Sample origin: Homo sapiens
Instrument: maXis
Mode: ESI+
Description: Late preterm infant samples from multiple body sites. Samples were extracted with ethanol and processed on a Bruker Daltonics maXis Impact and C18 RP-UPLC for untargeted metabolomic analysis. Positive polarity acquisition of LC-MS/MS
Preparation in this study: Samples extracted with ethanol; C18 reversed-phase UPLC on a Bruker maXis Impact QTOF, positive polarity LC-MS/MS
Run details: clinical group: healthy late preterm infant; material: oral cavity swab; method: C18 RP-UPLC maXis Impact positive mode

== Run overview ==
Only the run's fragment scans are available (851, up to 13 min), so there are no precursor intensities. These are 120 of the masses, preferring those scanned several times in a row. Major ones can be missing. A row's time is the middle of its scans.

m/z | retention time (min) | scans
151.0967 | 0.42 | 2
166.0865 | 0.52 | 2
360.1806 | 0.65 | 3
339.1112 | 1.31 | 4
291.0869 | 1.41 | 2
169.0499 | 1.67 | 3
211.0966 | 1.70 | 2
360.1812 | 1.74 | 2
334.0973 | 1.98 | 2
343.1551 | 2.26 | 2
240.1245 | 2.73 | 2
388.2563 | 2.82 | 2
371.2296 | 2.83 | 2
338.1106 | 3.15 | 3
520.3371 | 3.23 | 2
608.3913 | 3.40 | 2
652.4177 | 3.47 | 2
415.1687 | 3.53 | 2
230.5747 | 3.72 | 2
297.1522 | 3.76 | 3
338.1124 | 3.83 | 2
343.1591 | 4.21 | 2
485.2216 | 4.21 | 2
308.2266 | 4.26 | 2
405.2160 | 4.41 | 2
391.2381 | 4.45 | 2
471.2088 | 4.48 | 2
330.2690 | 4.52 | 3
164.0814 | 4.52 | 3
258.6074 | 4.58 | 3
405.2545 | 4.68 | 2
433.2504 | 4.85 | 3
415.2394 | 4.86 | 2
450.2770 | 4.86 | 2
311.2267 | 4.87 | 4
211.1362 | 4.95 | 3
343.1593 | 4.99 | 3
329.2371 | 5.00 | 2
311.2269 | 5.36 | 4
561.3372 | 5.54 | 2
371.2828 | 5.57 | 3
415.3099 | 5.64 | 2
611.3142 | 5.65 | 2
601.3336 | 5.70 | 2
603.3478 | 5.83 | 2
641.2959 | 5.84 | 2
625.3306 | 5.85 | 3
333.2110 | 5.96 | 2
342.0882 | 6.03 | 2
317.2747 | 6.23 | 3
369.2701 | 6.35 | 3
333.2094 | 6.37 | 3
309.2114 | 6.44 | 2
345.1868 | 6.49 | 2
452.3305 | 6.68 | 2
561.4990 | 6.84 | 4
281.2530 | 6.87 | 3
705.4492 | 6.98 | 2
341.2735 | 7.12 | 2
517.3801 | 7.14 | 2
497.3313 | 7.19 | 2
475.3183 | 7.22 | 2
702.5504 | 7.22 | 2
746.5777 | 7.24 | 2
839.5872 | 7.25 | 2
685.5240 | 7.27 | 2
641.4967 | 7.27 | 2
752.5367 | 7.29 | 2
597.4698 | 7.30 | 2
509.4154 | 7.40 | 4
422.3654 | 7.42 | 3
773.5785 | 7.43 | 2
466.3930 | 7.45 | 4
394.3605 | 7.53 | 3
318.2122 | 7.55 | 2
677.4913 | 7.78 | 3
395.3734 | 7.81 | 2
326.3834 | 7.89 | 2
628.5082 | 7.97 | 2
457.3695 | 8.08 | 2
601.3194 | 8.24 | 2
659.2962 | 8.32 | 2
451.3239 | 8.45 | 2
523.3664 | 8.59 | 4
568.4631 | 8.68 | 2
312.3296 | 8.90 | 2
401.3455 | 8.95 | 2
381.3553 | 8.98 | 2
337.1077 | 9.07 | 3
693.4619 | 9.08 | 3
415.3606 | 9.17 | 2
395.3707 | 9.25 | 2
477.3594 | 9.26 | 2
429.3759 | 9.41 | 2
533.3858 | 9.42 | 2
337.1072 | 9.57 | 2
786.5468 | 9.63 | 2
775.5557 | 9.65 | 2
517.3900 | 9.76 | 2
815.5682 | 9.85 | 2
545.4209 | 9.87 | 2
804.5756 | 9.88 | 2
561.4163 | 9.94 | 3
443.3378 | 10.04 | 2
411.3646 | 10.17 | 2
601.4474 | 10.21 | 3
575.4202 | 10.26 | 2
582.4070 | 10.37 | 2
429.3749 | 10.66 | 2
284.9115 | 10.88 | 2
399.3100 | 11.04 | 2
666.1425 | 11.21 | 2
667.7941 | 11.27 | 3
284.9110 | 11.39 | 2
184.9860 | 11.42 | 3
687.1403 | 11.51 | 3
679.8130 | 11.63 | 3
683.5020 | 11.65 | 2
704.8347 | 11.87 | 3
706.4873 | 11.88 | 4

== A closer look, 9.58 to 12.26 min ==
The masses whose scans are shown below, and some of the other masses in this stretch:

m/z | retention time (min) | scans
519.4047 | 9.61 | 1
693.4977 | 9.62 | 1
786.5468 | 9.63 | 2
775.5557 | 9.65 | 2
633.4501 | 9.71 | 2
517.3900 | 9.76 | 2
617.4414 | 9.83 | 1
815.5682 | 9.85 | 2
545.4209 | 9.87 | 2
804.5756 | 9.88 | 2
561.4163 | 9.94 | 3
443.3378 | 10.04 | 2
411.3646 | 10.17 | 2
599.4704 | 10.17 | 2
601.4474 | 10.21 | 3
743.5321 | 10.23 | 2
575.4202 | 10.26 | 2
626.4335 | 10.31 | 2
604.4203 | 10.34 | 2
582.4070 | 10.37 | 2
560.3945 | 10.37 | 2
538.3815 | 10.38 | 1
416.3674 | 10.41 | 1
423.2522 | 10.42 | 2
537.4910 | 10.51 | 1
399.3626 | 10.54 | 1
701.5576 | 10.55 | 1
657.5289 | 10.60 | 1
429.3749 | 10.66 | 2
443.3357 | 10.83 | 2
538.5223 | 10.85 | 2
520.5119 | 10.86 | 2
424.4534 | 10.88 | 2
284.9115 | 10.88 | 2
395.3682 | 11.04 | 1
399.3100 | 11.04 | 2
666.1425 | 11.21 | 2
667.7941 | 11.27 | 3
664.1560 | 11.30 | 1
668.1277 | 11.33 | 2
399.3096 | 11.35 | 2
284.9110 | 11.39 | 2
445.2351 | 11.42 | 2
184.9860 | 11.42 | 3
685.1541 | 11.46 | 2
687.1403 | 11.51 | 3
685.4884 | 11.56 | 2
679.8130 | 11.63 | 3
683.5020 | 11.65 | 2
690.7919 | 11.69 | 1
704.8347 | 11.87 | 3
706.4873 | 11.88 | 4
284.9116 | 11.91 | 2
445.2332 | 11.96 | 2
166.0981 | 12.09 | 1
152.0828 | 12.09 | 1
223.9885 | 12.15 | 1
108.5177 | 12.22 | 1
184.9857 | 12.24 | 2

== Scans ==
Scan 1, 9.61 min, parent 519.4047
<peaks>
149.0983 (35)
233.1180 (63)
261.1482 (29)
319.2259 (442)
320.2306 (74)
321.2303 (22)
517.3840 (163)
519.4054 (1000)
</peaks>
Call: Tentative formulas, best first: C27H55N2O7+, score 0.10.

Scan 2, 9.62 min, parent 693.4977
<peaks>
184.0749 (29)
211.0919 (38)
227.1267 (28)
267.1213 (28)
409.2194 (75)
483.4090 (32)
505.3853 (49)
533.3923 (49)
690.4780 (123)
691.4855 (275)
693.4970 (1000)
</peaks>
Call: Tentative formulas, best first: C40H69O9+, score 0.34.

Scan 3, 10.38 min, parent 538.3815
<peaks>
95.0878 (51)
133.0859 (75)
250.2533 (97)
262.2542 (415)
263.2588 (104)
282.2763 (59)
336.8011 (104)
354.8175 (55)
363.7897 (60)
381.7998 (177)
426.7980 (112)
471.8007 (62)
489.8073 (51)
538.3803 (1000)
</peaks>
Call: Small ions: 95.0878 C7H11+.

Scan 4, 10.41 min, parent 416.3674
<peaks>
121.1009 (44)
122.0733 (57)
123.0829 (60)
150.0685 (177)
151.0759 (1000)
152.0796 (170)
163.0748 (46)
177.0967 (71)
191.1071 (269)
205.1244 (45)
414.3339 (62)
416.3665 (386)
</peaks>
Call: Tentative formulas, best first: C26H46N3O+, score 0.10.

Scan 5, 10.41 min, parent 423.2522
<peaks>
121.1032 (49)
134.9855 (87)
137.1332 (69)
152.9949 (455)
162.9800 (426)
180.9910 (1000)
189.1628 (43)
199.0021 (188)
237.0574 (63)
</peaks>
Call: Likely formula C20H39O7P ([M+H]+, ion C20H40O7P+). This scan alone may not settle the call.
Candidates for C20H39O7P [M+H]+, with the chance of each: dibutyl 2-dibutoxyphosphorylbutanedioate, CCCCOC(=O)CC(C(=O)OCCCC)P(=O)(OCCCC)OCCCC (0.30); (1,4-dioctoxy-1,4-dioxobutan-2-yl)phosphonic acid, CCCCCCCCOC(=O)CC(C(=O)OCCCCCCCC)P(=O)(O)O (0.11); something else (0.59)
Peak assignments: 121.1032 C9H13+; 134.9855 C3H4O4P+; 137.1332 C10H17+; 152.9949 C3H6O5P+; 162.9800 C4H4O5P+; 180.9910 C4H6O6P+; 189.1628 C14H21+

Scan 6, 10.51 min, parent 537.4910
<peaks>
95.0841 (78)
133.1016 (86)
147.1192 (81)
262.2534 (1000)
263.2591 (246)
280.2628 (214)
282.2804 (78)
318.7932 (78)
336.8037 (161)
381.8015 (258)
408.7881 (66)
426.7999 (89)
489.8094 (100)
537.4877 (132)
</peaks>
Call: Ion formula probably C34H65O4+. This ion alone may not settle the call. Some main peaks are unassigned, so the spectrum may be mixed.

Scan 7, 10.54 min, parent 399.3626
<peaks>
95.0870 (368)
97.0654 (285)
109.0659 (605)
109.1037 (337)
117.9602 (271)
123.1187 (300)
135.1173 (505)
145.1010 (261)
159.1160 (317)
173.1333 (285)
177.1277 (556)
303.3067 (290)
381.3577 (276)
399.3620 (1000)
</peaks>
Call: The ion is C28H47O+. Class: Steroids and steroid derivatives.
Candidates for C28H46O [M+H]+, with the chance of each: 24-Methylenecholesterol, C=C(CCC(C)C1CCC2C3CC=C4CC(O)CCC4(C)C3CCC12C)C(C)C (0.27); CC(C)CCCC(C)C1CCC2C3C(C)CC4=CC(=O)CCC4(C)C3CCC12C (0.12); CCC(C)CCCC(C)C1CCC2C3CCC4=CC(=O)CCC4(C)C3CCC12C (0.09); CC(C)CCCC(C)C1CCC2C3C(C)C=C4CC(=O)CCC4(C)C3CCC12C (0.08); CC(C)CCCC(C)C1CCC2C3C(=O)C=C4CC(C)CCC4(C)C3CCC12C (0.03); something else (0.41)
Peak assignments: 95.0870 C7H11+; 97.0654 C6H9O+; 109.0659 C7H9O+; 123.1187 C9H15+; 135.1173 C10H15+; 145.1010 C11H13+; 159.1160 C12H15+; 173.1333 C13H17+; 177.1277 C12H17O+; 303.3067 C22H39+; 381.3577 C28H45+; 399.3620 C28H47O+ precursor

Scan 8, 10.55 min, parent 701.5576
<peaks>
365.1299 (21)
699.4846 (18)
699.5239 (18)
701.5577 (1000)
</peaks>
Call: Ion formula probably C38H78NaO9+. This ion alone may not settle the call.

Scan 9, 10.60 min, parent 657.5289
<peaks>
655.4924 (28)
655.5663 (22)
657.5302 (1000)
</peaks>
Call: Ion formula probably C36H74NaO8+. This ion alone may not settle the call.

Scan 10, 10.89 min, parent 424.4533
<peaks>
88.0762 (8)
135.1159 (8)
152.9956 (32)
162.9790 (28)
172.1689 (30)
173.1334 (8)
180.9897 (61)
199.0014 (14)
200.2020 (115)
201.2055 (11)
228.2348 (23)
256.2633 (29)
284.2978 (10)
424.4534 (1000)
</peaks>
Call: Likely formula C28H57NO ([M+H]+, ion C28H58NO+). Class: Fatty Acyls. This scan alone may not settle the call.
Candidates for C28H57NO [M+H]+, with the chance of each: N-hexadecyldodecanamide, CCCCCCCCCCCCCCCCNC(=O)CCCCCCCCCCC (0.41); N-dodecylhexadecanamide, CCCCCCCCCCCCCCCC(=O)NCCCCCCCCCCCC (0.13); N-octadecyldecanamide, CCCCCCCCCCCCCCCCCCNC(=O)CCCCCCCCC (0.07); N-octylicosanamide, CCCCCCCCCCCCCCCCCCCC(=O)NCCCCCCCC (0.04); N-tetradecyltetradecanamide, CCCCCCCCCCCCCCNC(=O)CCCCCCCCCCCCC (0.03); something else (0.32)
Peak assignments: 88.0762 C4H10NO+; 135.1159 C10H15+; 172.1689 C10H22NO+; 200.2020 C12H26NO+; 228.2348 C14H30NO+; 256.2633 C16H34NO+; 284.2978 C18H38NO+; 424.4534 C28H58NO+ precursor

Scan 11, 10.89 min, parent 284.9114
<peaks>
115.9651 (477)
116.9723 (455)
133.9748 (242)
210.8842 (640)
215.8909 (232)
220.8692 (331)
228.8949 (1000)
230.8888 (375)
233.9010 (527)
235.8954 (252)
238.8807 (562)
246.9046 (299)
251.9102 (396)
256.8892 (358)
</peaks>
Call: Reads as inorganic or metal-containing ion.

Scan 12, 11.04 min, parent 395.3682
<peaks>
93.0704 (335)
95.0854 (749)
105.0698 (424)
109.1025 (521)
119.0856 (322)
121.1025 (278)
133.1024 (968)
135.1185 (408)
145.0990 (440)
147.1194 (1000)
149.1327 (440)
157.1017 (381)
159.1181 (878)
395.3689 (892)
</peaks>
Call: Ion formula probably C29H47+. Class: Steroids and steroid derivatives. This scan alone may not settle the call.
Candidates, with the chance of each: Ikshusterol, CCC(CCC(C)C1CCC2C3C(O)C=C4CC(O)CCC4(C)C3CCC12C)C(C)C as [M+H-2H2O]+ (0.15); Stigmast-4-ene-3,6-diol, CCC(CCC(C)C1CCC2C3CC(O)C4=CC(O)CCC4(C)C3CCC12C)C(C)C as [M+H-2H2O]+ (0.04); CCC(CCC(C)C1CCC2C3C=CC4=CC=CCC4(C)C3CCC12C)C(C)C as [M+H]+ (0.03); something else (0.78)
Peak assignments: 93.0704 C7H9+; 95.0854 C7H11+; 105.0698 C8H9+; 109.1025 C8H13+; 119.0856 C9H11+; 121.1025 C9H13+; 133.1024 C10H13+; 135.1185 C10H15+; 147.1194 C11H15+; 149.1327 C11H17+; 157.1017 C12H13+; 159.1181 C12H15+; 395.3689 C29H47+ precursor

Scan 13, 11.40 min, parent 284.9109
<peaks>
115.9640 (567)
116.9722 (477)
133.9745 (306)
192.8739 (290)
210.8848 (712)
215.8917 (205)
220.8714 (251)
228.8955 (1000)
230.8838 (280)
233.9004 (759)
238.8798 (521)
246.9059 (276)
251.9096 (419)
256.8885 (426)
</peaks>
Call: Reads as inorganic or metal-containing ion.

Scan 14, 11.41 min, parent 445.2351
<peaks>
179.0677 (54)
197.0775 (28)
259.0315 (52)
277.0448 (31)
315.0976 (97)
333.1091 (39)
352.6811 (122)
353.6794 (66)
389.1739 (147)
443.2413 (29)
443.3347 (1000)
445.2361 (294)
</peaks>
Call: Ion formula probably C20H39NaO7P+. Some main peaks are unassigned, so the spectrum may be mixed.

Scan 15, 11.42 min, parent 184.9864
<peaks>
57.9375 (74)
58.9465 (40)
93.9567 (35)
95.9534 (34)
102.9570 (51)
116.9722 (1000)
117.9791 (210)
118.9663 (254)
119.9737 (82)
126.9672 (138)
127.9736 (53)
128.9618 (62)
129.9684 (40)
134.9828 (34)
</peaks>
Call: Reads as inorganic or metal-containing ion.

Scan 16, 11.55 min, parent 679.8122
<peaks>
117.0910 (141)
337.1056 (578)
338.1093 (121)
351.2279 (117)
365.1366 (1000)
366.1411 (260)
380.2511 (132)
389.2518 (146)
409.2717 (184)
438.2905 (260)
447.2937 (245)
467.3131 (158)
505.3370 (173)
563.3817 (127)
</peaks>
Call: Unassigned.

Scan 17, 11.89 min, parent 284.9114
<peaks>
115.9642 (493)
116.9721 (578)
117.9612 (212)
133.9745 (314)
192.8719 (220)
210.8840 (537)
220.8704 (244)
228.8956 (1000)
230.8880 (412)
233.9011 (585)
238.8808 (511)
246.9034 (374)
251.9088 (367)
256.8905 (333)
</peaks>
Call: Reads as inorganic or metal-containing ion.

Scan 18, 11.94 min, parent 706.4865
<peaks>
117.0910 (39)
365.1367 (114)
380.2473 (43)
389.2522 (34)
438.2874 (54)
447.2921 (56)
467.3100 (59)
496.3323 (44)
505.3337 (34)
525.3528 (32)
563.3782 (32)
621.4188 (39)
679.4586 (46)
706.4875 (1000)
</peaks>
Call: Tentative formulas, best first: C40H69NO7P+, score 0.16.

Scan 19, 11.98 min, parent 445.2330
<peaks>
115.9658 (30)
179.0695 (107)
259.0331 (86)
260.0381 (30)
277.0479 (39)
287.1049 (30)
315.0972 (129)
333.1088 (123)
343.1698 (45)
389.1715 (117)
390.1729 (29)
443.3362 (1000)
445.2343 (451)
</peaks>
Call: Ion formula probably C20H39NaO7P+.

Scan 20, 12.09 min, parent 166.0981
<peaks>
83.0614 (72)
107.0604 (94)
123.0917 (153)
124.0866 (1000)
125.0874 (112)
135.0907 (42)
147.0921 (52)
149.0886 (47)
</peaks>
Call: Likely formula C8H11N3O ([M+H]+, ion C8H12N3O+).
Candidates for C8H11N3O [M+H]+, with the chance of each: N-(2,4-diaminophenyl)acetamide, CC(=O)Nc1ccc(N)cc1N (0.06); CC(=O)Nc1ccc(C)c(N)n1 (in silico) (0.05); CC(=O)Nc1nc(N)ccc1C (in silico) (0.04); CC(=O)Nc1cc(C)cc(N)n1 (in silico) (0.04); something else (0.81)
Peak assignments: 83.0614 C4H7N2+; 107.0604 C6H7N2+; 123.0917 C7H11N2+; 124.0866 C6H10N3+

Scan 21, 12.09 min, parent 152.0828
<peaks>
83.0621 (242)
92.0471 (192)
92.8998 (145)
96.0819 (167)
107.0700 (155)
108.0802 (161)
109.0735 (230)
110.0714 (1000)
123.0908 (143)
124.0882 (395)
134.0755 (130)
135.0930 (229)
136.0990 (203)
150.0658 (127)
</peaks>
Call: Likely formula C7H9N3O ([M+H]+, ion C7H10N3O+).
Candidates for C7H11N3O2 [M+H-H2O]+, with the chance of each: 1-Methyl-L-histidine, Cn1cnc(CC(N)C(=O)O)c1 (0.17); something else (0.83)
Peak assignments: 83.0621 C4H7N2+; 96.0819 C6H10N+; 110.0714 C5H8N3+; 124.0882 C6H10N3+

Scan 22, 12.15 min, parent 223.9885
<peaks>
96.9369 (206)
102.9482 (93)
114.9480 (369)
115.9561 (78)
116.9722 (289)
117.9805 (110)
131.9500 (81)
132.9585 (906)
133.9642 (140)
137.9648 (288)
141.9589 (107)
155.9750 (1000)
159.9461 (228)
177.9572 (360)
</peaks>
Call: Reads as inorganic or metal-containing ion.

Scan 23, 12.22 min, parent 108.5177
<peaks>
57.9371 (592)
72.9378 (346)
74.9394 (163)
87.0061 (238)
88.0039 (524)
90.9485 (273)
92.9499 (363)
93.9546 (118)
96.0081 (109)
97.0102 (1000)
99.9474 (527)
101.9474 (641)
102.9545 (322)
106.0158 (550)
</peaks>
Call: Reads as inorganic or metal-containing ion. This scan alone may not settle the call.

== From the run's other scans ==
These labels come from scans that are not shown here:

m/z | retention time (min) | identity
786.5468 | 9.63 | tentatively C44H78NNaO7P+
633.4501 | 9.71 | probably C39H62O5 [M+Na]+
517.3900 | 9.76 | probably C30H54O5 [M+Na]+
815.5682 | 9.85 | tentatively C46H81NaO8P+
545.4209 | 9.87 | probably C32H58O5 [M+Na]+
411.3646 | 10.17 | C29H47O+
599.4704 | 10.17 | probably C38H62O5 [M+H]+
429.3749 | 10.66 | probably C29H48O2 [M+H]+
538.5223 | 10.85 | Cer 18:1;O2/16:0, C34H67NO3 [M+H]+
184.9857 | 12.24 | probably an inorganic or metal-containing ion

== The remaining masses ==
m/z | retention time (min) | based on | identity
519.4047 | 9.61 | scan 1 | unknown
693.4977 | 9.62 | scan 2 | unknown
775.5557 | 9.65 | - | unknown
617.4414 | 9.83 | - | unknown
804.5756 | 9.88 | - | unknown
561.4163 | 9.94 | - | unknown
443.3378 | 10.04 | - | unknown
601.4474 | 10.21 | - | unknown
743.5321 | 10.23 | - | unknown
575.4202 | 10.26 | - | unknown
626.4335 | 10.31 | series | likely an ethoxylated polymer, one of a series with steps of C2H4O
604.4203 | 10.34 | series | likely an ethoxylated polymer, one of a series with steps of C2H4O
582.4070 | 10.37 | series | likely an ethoxylated polymer, one of a series with steps of C2H4O
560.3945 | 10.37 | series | likely an ethoxylated polymer, one of a series with steps of C2H4O
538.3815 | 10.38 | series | likely an ethoxylated polymer, one of a series with steps of C2H4O
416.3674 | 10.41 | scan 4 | unknown
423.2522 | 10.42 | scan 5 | probably C20H39O7P [M+H]+
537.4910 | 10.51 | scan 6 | tentatively C34H65O4+ (the spectrum may be mixed)
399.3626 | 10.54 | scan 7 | C28H47O+
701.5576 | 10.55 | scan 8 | tentatively C38H78NaO9+
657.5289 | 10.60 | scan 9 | tentatively C36H74NaO8+
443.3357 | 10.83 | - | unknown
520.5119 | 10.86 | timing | probably [M+H-H2O]+ of the molecule that gives 538.5223 (Cer 18:1;O2/16:0)
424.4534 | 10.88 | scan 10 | probably C28H57NO [M+H]+
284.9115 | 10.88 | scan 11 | probably an inorganic or metal-containing ion
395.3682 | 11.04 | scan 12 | tentatively C29H47+
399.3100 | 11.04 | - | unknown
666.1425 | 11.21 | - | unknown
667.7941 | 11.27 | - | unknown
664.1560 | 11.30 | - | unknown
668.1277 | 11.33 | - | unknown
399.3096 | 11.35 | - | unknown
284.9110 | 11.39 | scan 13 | probably an inorganic or metal-containing ion
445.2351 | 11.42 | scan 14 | tentatively C20H39NaO7P+ (the spectrum may be mixed)
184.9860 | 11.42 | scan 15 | probably an inorganic or metal-containing ion
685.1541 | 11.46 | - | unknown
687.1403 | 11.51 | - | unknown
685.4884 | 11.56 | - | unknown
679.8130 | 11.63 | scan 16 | unknown
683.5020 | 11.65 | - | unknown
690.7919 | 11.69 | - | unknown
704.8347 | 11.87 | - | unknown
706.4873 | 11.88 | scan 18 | unknown
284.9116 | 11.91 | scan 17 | probably an inorganic or metal-containing ion
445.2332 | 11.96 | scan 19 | tentatively C20H39NaO7P+
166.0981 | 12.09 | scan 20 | probably C8H11N3O [M+H]+
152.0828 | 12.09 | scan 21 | probably C7H9N3O [M+H]+
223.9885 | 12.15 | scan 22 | probably an inorganic or metal-containing ion
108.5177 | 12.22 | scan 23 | probably an inorganic or metal-containing ion

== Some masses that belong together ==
- At 10.85 min, 2 masses probably come from one molecule, Cer 18:1;O2/16:0 (C34H67NO3): 538.5223 [M+H]+ and 520.5119 [M+H-H2O]+.